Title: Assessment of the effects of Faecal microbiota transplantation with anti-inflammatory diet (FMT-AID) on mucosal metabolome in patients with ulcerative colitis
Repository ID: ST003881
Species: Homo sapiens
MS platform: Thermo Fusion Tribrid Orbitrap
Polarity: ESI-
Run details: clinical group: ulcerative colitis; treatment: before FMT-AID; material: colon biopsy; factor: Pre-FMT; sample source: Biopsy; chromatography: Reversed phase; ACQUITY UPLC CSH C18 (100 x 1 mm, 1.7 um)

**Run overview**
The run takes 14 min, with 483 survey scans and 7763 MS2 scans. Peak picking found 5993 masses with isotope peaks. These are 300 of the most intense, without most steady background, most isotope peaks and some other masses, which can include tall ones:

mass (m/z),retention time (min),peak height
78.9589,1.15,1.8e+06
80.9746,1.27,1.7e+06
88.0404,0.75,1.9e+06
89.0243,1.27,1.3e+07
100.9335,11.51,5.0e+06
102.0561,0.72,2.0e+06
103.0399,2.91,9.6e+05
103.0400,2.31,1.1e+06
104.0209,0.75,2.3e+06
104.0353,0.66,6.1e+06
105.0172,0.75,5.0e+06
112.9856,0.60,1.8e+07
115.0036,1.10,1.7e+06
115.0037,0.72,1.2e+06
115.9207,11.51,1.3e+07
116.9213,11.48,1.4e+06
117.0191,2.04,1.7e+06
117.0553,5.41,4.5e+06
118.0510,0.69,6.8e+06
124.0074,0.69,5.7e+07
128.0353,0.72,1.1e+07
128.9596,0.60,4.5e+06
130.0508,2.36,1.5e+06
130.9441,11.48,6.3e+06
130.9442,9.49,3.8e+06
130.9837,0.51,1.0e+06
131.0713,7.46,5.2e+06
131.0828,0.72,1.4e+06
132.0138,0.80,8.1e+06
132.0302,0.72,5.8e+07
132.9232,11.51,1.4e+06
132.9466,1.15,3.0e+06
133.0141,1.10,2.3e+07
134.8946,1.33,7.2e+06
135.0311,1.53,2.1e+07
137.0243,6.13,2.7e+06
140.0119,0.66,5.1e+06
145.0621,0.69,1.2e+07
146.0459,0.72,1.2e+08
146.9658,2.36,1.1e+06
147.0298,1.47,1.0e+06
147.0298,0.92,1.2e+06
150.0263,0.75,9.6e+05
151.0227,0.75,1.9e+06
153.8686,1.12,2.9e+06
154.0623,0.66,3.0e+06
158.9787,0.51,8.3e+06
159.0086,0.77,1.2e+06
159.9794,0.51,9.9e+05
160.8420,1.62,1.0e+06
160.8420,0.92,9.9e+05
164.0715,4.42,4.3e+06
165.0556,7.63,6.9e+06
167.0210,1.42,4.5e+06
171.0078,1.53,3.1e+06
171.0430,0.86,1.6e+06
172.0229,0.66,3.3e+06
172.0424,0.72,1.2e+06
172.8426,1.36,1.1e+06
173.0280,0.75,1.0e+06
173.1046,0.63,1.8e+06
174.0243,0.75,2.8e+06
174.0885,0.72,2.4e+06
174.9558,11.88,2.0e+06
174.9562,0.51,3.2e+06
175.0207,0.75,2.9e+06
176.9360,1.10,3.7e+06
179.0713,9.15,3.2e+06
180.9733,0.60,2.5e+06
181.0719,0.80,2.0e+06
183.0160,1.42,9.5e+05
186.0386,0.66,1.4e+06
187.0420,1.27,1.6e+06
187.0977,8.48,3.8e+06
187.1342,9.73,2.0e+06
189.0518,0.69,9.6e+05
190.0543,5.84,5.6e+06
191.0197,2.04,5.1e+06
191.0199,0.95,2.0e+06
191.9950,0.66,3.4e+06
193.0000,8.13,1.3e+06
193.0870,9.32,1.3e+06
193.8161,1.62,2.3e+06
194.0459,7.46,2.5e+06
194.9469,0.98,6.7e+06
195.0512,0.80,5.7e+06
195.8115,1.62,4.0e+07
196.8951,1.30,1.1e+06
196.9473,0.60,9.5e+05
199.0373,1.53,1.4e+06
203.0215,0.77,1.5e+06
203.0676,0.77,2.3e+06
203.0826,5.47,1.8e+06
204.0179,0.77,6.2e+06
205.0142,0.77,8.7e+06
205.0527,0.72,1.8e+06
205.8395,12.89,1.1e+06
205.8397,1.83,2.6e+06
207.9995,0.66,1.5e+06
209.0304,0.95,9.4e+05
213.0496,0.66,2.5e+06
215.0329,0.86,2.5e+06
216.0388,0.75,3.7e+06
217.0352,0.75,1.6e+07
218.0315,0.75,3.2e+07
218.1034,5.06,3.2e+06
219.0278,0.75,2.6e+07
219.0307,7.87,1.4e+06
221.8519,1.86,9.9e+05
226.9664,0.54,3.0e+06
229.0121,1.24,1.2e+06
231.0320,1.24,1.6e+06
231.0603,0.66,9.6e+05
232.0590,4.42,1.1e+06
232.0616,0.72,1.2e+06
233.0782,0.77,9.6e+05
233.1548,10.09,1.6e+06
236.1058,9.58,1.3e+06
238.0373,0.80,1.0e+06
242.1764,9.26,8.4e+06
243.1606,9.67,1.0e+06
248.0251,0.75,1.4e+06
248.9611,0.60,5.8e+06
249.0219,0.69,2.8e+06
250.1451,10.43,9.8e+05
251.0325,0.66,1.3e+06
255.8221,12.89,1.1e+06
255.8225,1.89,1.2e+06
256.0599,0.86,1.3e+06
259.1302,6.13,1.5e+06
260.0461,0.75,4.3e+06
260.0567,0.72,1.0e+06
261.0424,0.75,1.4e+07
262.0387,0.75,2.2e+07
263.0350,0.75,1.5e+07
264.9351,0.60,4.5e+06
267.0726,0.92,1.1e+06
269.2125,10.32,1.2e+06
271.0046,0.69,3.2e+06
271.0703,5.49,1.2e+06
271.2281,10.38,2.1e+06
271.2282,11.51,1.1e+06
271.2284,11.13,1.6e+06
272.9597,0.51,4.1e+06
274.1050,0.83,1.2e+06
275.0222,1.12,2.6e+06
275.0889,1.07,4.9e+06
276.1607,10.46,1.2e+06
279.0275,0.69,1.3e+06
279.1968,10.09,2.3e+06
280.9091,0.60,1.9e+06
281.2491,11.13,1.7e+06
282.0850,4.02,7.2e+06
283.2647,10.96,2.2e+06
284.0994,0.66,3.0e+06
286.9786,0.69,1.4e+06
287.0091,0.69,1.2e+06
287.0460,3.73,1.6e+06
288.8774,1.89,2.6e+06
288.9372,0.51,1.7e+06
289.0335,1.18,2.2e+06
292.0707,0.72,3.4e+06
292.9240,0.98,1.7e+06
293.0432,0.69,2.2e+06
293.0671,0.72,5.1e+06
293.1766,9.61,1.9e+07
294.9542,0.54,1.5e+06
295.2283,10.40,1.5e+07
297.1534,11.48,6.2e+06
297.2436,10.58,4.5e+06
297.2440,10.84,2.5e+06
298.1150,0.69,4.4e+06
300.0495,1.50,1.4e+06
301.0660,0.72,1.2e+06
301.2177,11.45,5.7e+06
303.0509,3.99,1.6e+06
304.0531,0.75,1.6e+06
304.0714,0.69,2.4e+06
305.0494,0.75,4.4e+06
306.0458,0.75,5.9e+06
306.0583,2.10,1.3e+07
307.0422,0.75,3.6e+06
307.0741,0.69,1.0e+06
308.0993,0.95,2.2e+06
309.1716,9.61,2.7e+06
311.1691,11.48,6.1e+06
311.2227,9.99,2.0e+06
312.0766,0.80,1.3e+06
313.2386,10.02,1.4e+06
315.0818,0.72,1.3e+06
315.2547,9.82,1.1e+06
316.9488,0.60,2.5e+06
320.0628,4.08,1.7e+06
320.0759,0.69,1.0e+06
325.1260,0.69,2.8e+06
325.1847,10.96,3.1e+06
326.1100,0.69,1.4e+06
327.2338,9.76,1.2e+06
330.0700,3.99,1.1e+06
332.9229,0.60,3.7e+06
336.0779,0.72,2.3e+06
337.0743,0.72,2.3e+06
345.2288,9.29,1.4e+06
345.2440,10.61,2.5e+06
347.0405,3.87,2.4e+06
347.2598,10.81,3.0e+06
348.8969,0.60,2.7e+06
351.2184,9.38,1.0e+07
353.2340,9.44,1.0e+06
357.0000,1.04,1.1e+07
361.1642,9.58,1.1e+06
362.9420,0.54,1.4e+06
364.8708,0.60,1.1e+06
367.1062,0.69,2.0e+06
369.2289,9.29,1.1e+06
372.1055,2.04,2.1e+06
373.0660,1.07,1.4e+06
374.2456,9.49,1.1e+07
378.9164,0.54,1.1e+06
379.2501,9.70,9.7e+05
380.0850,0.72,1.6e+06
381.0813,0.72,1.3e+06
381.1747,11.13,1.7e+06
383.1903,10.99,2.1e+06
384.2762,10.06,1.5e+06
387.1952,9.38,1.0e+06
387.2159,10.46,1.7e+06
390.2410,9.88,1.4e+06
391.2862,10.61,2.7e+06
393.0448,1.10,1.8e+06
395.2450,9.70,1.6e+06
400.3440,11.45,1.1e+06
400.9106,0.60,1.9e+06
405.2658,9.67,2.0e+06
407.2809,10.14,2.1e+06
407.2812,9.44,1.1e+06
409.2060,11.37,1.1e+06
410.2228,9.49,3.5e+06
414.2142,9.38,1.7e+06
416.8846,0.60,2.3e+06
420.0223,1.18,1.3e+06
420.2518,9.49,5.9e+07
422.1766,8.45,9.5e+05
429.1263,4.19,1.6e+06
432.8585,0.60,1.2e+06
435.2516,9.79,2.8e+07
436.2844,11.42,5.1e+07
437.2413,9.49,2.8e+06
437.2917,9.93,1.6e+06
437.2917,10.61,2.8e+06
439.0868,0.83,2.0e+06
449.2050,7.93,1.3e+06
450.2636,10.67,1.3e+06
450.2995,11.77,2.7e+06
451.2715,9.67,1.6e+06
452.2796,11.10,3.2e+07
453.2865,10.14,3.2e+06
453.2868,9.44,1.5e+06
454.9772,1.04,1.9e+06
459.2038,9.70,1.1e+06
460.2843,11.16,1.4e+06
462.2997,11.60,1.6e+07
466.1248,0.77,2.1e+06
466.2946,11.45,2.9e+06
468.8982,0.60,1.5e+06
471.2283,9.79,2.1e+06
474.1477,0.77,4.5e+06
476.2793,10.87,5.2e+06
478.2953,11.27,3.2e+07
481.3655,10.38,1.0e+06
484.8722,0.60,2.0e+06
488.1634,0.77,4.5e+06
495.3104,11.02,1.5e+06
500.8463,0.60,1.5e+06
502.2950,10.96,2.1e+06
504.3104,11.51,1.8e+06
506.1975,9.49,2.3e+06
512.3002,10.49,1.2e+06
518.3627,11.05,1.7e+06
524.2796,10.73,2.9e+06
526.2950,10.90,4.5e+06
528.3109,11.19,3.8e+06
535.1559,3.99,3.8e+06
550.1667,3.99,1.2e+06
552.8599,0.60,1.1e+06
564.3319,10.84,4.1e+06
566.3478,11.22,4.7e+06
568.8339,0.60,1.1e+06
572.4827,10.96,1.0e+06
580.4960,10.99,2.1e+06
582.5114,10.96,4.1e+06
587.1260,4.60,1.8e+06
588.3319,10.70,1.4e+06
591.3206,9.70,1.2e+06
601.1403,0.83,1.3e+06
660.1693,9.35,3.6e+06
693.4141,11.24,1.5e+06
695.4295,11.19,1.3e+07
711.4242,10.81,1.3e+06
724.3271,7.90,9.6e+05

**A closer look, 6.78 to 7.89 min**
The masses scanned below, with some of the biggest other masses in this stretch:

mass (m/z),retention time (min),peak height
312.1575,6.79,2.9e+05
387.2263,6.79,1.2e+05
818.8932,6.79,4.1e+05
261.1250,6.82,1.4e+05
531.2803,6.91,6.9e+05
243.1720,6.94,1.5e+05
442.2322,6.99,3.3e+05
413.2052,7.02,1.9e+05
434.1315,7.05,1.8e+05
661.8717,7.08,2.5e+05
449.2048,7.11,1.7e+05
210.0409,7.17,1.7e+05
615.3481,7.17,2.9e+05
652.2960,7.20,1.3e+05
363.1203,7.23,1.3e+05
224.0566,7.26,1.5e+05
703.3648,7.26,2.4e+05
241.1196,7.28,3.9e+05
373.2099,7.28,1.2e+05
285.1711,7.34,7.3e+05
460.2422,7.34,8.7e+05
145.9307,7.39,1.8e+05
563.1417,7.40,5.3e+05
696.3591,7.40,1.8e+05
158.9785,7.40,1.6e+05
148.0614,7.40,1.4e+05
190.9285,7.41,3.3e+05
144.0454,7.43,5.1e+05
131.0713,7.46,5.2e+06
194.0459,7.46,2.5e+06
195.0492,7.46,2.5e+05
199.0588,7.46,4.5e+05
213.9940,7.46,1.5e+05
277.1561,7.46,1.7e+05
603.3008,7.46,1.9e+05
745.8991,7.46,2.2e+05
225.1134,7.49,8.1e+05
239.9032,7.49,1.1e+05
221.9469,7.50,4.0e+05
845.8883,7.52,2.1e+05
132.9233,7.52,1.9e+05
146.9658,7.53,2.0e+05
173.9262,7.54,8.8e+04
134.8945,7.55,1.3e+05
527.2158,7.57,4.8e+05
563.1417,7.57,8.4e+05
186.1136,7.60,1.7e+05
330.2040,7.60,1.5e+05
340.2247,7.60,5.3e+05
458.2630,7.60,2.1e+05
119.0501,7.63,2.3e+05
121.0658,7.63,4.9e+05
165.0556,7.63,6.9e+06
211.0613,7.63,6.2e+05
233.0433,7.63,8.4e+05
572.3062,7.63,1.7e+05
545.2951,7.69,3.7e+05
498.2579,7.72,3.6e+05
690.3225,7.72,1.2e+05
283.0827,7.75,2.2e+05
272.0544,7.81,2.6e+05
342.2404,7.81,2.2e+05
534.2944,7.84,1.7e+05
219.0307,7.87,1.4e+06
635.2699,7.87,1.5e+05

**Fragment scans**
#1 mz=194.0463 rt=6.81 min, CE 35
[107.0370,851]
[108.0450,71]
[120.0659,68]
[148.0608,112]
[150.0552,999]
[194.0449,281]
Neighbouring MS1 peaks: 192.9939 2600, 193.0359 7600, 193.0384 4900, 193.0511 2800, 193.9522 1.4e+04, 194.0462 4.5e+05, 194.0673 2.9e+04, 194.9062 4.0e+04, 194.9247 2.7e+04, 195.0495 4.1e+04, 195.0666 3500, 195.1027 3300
C9H9NO4, seen as [M-H]-; assigned to N-Acetyl Mesalazine, CC(=O)Nc1ccc(O)c(C(=O)O)c1.
Peaks: m/z 194.0449 precursor; m/z 150.0552 C8H8NO2- (loss of CO2); m/z 108.0450 C6H6NO- (loss of C3H2O3); m/z 107.0370 C6H5NO-•
Structure candidates for C9H9NO4 [M-H]-, most likely first: N-Acetyl Mesalazine, CC(=O)Nc1ccc(O)c(C(=O)O)c1, p=96%; something else, p=4%

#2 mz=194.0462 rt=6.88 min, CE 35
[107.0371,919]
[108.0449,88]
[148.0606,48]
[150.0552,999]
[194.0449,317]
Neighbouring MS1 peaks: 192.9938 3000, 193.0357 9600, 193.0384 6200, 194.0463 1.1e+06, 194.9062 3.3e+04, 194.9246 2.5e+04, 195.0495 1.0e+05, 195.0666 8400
C9H9NO4, seen as [M-H]-; assigned to N-Acetyl Mesalazine, CC(=O)Nc1ccc(O)c(C(=O)O)c1.
Peaks: m/z 194.0449 precursor; m/z 150.0552 C8H8NO2- (loss of CO2); m/z 108.0449 C6H6NO- (loss of C3H2O3); m/z 107.0371 C6H5NO-•
Structure candidates for C9H9NO4 [M-H]-, most likely first: N-Acetyl Mesalazine, CC(=O)Nc1ccc(O)c(C(=O)O)c1, p=96%; something else, p=4%

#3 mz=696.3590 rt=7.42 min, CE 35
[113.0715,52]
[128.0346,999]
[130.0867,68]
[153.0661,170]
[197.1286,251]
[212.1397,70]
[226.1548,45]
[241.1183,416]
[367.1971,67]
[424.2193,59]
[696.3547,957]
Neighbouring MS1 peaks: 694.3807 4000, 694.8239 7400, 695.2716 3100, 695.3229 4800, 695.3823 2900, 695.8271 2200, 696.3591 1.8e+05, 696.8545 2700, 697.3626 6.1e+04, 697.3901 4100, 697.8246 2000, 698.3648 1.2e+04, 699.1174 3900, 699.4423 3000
Likely formula C31H51N7O11 ([M-H]-, ion C31H50N7O11-).
Peaks: m/z 696.3547 precursor; m/z 367.1971 C17H27N4O5-; m/z 241.1183 C11H17N2O4-; m/z 226.1548 C11H20N3O2-; m/z 212.1397 C10H18N3O2-; m/z 197.1286 C10H17N2O2-; m/z 153.0661 C7H9N2O2-; m/z 130.0867 C6H12NO2-; m/z 128.0346 C5H6NO3-; m/z 113.0715 C5H9N2O-

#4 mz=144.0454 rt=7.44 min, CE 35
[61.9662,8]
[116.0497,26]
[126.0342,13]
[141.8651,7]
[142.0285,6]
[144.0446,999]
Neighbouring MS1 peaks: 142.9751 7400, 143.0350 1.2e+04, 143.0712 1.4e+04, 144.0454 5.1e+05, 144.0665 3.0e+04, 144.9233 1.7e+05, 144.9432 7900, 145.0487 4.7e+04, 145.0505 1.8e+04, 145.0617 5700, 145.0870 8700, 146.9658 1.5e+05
Likely formula C9H7NO ([M-H]-, ion C9H6NO-).
Peaks: m/z 144.0446 precursor; m/z 116.0497 C8H6N- (loss of CO)
Structure candidates for C9H7NO [M-H]-, most likely first: Indole-3-carboxaldehyde, O=Cc1c[nH]c2ccccc12, p=41%; something else, p=59%

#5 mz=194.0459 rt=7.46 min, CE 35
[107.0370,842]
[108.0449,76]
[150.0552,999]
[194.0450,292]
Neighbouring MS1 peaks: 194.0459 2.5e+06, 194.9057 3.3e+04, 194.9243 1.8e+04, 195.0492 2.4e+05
C9H9NO4, seen as [M-H]-; assigned to N-Acetyl Mesalazine, CC(=O)Nc1ccc(O)c(C(=O)O)c1.
Peaks: m/z 194.0450 precursor; m/z 150.0552 C8H8NO2- (loss of CO2); m/z 108.0449 C6H6NO- (loss of C3H2O3); m/z 107.0370 C6H5NO-•
Structure candidates for C9H9NO4 [M-H]-, most likely first: N-Acetyl Mesalazine, CC(=O)Nc1ccc(O)c(C(=O)O)c1, p=96%; something else, p=4%

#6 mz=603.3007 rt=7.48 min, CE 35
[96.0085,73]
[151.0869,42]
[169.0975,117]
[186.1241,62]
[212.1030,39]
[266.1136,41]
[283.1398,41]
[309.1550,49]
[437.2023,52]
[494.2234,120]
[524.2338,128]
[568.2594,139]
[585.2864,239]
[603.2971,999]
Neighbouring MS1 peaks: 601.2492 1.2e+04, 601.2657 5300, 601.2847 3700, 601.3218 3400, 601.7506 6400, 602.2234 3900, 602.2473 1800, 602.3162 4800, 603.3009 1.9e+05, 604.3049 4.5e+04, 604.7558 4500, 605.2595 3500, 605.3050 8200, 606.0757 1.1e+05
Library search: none. Candidate ion formulas, none certain: C34H40FN4O5- 0.51. Top candidate: [M-H]- of C34H41FN4O5. Assuming C34H40FN4O5-: fragment formulas: 585.2864 C34H38FN4O4-, 568.2594 C34H35FN3O4-, 437.2023 C29H26FN2O-, 212.1030 C9H14N3O3-, 186.1241 C8H16N3O2-, 151.0869 C8H11N2O-, 96.0085 C4H2NO2-. Losses from the precursor: H2O to 585.2864, H2O + NH3 to 568.2594.

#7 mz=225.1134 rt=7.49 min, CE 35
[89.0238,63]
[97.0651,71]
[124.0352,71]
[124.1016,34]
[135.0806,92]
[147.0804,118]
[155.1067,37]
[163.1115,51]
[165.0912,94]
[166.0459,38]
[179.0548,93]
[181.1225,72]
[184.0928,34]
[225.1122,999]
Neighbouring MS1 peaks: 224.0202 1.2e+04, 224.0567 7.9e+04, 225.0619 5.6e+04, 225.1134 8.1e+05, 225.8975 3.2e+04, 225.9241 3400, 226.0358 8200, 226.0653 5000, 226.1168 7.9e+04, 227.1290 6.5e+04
Ion formula C12H17O4-; adduct and structure open.
Peaks: m/z 225.1122 precursor; m/z 181.1225 C11H17O2- (loss of CO2); m/z 165.0912 C10H13O2- (loss of C2H4O2); m/z 163.1115 C11H15O- (loss of CH2O3); m/z 155.1067 C9H15O2- (loss of C3H2O2); m/z 147.0804 C10H11O- (loss of C2H6O3); m/z 135.0806 C9H11O- (loss of C3H6O3); m/z 97.0651 C6H9O- (loss of C6H8O3); m/z 89.0238 C3H5O3- (loss of C9H12O)

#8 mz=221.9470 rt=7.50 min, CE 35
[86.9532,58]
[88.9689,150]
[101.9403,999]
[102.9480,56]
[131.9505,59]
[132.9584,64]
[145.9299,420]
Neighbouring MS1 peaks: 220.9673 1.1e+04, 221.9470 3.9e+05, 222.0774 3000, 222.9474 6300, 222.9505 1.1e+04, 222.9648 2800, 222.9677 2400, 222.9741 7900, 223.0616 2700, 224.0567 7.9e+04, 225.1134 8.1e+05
Likely inorganic or metal-containing ion.

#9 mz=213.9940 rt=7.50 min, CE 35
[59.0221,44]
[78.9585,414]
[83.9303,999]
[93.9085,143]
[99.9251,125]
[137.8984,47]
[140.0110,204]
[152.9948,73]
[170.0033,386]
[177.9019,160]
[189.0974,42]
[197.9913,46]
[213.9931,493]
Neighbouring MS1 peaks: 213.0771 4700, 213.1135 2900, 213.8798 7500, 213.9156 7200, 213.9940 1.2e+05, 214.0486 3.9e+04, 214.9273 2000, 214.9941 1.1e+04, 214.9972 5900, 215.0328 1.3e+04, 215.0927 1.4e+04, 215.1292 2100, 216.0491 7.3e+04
Likely inorganic or metal-containing ion.

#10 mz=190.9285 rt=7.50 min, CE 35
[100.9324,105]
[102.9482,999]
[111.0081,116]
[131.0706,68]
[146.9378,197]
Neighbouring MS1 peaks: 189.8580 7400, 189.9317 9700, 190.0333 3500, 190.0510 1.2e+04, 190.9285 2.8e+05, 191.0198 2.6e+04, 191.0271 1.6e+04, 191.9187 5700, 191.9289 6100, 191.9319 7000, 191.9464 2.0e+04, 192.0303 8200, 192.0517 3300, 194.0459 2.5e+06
Likely inorganic or metal-containing ion.

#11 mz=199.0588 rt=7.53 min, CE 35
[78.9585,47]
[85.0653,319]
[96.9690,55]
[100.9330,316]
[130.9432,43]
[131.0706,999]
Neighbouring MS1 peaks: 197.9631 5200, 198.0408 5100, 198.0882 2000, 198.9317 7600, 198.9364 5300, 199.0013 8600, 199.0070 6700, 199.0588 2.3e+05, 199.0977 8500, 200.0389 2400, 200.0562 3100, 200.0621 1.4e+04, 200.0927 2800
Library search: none. No confident formula.

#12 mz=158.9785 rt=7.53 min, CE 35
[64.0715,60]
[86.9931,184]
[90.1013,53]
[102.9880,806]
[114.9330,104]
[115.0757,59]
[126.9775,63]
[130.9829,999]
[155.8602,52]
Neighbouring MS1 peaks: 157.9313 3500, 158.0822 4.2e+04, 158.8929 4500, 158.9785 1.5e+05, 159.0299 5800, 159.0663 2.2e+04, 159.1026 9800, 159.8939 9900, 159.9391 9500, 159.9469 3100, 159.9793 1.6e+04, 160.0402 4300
Probably not a sample metabolite as such: magnesium adduct ion, MgC3H3O6-.

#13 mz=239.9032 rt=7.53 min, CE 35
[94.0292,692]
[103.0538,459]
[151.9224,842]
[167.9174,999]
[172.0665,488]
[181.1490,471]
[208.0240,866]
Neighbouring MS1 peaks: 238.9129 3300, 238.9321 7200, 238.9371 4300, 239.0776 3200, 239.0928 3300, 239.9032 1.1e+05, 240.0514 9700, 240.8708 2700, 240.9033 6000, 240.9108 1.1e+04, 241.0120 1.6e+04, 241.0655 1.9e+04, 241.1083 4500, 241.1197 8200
Likely inorganic or metal-containing ion. A better scan would help confirm this.

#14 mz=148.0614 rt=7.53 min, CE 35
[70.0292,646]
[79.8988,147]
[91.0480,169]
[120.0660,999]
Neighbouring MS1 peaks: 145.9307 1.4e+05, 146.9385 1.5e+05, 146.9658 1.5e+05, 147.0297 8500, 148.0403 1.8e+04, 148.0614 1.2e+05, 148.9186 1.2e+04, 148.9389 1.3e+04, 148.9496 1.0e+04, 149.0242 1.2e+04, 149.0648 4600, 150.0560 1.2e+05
Best ion formula, uncertain: C5H10NO4-.
Peaks: m/z 120.0660 C4H10NO3- (loss of CO); m/z 70.0292 C3H4NO- (loss of C2H6O3)

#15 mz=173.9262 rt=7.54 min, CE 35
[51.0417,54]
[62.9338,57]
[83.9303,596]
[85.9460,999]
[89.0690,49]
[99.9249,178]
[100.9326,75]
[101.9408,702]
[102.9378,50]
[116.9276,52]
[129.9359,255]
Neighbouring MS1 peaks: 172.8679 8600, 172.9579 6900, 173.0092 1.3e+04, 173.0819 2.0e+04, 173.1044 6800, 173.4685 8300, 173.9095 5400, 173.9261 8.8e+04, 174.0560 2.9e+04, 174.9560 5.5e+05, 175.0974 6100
Likely inorganic or metal-containing ion.

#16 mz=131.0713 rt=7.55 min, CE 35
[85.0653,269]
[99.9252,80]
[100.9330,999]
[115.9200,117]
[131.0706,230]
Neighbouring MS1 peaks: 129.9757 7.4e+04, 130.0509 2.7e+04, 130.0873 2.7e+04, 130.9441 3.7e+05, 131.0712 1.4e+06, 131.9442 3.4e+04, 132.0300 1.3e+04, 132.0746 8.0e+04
Likely inorganic or metal-containing ion.

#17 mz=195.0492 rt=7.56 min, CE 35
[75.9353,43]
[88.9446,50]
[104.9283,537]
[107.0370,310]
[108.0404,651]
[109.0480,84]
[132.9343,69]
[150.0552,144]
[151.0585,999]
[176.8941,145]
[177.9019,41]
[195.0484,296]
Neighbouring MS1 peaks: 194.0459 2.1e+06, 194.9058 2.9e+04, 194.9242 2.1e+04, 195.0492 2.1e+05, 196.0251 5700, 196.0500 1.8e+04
Ion formula C9H8NO4-; adduct and structure open. The selected precursor is its M+1 isotope peak.

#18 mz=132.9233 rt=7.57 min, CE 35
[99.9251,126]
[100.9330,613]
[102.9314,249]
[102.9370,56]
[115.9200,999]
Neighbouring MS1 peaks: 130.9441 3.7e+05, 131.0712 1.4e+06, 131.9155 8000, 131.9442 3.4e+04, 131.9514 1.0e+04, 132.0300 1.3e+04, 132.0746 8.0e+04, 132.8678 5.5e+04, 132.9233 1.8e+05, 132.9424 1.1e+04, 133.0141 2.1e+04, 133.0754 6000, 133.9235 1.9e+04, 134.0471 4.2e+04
Likely inorganic or metal-containing ion.

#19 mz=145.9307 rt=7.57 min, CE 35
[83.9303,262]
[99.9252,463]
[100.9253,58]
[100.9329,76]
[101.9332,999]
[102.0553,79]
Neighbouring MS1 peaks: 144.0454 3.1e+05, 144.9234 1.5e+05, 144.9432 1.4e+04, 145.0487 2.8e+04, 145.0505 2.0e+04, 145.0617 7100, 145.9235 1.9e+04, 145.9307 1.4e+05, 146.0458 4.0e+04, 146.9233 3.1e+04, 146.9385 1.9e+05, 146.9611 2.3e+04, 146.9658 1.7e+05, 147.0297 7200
Likely inorganic or metal-containing ion.

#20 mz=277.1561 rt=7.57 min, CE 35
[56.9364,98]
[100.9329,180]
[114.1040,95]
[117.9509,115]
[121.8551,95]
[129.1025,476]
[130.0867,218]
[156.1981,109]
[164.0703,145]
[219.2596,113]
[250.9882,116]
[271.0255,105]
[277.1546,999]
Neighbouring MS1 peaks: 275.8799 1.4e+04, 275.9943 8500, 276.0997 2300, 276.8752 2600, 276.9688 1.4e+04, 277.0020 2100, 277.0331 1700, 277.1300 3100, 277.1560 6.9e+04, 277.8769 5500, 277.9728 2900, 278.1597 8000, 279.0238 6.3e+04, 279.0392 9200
Best ion formula, uncertain: C15H21N2O3-. A better scan would help confirm this.
Peaks: m/z 277.1546 precursor; m/z 164.0703 C9H10NO2- (loss of C6H11NO); m/z 130.0867 C6H12NO2- (loss of C9H9NO); m/z 129.1025 C6H13N2O- (loss of C9H8O2)
Structure candidates for C15H22N2O3 [M-H]-, most likely first: H-Leu-Phe-OH, CC(C)CC(N)C(=O)NC(Cc1ccccc1)C(=O)O, p=13%; H-Phe-Leu-OH, CC(C)CC(NC(=O)C(N)Cc1ccccc1)C(=O)O, p=3%; something else, p=84%

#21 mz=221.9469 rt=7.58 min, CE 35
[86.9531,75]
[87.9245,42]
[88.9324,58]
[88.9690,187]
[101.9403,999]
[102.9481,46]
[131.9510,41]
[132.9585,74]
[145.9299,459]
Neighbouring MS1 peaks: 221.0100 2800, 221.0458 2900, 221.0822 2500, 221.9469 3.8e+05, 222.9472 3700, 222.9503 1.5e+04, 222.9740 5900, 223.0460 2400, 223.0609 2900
Likely inorganic or metal-containing ion.

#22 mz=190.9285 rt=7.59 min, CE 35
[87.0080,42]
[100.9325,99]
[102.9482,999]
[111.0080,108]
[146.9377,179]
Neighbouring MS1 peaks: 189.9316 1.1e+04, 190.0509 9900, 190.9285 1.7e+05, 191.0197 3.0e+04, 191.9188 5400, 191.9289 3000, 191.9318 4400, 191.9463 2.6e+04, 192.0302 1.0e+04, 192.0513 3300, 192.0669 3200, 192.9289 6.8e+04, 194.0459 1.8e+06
Likely inorganic or metal-containing ion.

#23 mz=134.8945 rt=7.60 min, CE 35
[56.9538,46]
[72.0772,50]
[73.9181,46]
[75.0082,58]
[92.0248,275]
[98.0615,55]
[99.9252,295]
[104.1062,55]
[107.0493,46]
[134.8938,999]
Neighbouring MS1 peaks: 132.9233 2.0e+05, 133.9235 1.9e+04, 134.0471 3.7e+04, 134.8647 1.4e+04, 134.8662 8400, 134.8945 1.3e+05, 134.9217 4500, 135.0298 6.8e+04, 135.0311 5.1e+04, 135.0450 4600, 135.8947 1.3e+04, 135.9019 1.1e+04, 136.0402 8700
Likely inorganic or metal-containing ion. A better scan would help confirm this. The spectrum may be mixed.

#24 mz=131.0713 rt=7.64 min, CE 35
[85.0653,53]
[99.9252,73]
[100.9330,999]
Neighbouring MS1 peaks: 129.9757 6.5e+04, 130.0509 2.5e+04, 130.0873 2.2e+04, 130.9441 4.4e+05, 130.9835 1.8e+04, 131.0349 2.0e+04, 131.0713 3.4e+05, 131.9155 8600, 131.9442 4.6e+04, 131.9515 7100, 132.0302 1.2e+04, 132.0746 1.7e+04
Likely inorganic or metal-containing ion. The spectrum may be mixed.

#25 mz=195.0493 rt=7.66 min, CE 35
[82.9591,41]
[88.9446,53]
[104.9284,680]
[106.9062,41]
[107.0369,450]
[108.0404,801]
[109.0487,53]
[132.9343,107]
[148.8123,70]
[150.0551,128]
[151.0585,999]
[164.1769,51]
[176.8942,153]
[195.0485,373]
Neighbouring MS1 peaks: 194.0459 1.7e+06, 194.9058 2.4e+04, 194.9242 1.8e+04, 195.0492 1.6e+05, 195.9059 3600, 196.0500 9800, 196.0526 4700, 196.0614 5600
Ion formula C9H8NO4-; adduct and structure open. The selected precursor is its M+1 isotope peak.

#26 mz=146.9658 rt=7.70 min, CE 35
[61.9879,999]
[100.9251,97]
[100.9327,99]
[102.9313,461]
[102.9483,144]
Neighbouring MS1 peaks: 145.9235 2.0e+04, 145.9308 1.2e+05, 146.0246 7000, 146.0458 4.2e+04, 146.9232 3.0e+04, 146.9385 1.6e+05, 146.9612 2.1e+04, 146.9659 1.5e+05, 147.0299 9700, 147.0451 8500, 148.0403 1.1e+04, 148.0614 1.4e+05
Likely inorganic or metal-containing ion. A better scan would help confirm this. The spectrum may be mixed.

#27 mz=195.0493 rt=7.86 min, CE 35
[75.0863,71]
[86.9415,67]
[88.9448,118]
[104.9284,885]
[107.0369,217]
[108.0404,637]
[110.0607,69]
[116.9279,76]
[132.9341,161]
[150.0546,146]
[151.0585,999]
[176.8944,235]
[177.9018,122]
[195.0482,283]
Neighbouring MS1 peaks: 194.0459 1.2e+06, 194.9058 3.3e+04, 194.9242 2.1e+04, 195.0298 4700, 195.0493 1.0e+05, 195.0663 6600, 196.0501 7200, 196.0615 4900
Ion formula C9H8NO4-; adduct and structure open. The selected precursor is its M+1 isotope peak.

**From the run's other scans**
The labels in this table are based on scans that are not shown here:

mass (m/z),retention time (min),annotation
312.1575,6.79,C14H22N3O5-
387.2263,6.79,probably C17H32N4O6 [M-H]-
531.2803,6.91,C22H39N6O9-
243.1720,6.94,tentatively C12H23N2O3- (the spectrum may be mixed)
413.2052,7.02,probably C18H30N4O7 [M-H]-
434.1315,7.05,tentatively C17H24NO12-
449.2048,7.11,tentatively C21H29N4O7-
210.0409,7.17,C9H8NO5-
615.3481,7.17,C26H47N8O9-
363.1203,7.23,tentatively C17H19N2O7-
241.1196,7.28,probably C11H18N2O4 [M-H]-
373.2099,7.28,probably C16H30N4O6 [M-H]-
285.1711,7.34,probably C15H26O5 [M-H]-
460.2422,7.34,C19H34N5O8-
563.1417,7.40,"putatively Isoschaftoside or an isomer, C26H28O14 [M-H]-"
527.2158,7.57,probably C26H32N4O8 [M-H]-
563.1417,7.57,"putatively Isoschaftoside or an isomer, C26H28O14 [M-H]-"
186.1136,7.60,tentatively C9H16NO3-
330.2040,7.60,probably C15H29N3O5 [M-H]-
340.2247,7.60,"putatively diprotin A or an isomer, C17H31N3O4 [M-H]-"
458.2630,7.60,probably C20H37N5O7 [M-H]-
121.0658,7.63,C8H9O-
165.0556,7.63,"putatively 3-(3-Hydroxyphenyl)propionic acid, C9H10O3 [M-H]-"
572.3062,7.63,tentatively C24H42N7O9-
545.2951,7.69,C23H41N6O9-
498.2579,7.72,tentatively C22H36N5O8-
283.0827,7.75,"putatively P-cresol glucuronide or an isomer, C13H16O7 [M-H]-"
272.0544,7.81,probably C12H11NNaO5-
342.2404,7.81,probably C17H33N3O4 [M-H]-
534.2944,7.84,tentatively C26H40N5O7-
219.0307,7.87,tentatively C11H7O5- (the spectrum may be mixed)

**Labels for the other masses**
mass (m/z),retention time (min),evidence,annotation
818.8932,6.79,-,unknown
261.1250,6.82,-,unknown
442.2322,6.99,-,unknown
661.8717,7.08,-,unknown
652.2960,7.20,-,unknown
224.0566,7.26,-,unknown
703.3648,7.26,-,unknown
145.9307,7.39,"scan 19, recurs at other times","probably an inorganic or metal-containing ion (perhaps background, or a peak's tail)"
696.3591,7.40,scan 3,probably C31H51N7O11 [M-H]-
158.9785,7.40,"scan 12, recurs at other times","probably a magnesium adduct ion (perhaps background, or a peak's tail)"
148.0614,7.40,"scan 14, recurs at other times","tentatively C5H10NO4- (perhaps background, or a peak's tail)"
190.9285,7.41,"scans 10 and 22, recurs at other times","probably an inorganic or metal-containing ion (perhaps background, or a peak's tail)"
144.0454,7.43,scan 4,probably C9H7NO [M-H]-
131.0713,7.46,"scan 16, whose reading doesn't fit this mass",unknown
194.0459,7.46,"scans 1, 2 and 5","N-Acetyl Mesalazine, C9H9NO4 [M-H]-"
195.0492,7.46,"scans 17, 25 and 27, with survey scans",probably an isotope peak of 194.0459
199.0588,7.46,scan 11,unknown
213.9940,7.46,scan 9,probably an inorganic or metal-containing ion
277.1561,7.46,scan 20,tentatively C15H21N2O3-
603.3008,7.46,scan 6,unknown
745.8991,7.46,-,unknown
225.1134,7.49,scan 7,C12H17O4-
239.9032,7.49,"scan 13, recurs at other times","probably an inorganic or metal-containing ion (perhaps background, or a peak's tail)"
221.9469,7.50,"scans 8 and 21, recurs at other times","probably an inorganic or metal-containing ion (perhaps background, or a peak's tail)"
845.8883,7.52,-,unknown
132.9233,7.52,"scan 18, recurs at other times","probably an inorganic or metal-containing ion (perhaps background, or a peak's tail)"
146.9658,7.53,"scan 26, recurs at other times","probably an inorganic or metal-containing ion (perhaps background, or a peak's tail)"
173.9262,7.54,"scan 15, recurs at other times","probably an inorganic or metal-containing ion (perhaps background, or a peak's tail)"
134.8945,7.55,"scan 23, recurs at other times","probably an inorganic or metal-containing ion (perhaps background, or a peak's tail)"
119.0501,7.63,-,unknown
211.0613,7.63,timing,probably [M+HCOO]- of the molecule that gives 165.0556 (putatively 3-(3-Hydroxyphenyl)propionic acid)
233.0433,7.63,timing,probably [M-H+HCOONa]- of the molecule that gives 165.0556 (putatively 3-(3-Hydroxyphenyl)propionic acid)
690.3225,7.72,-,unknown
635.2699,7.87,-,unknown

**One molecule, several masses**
- At 7.63 min, 3 masses probably come from one molecule, putatively 3-(3-Hydroxyphenyl)propionic acid (C9H10O3): 165.0556 [M-H]-, 211.0613 [M+HCOO]- and 233.0433 [M-H+HCOONa]-.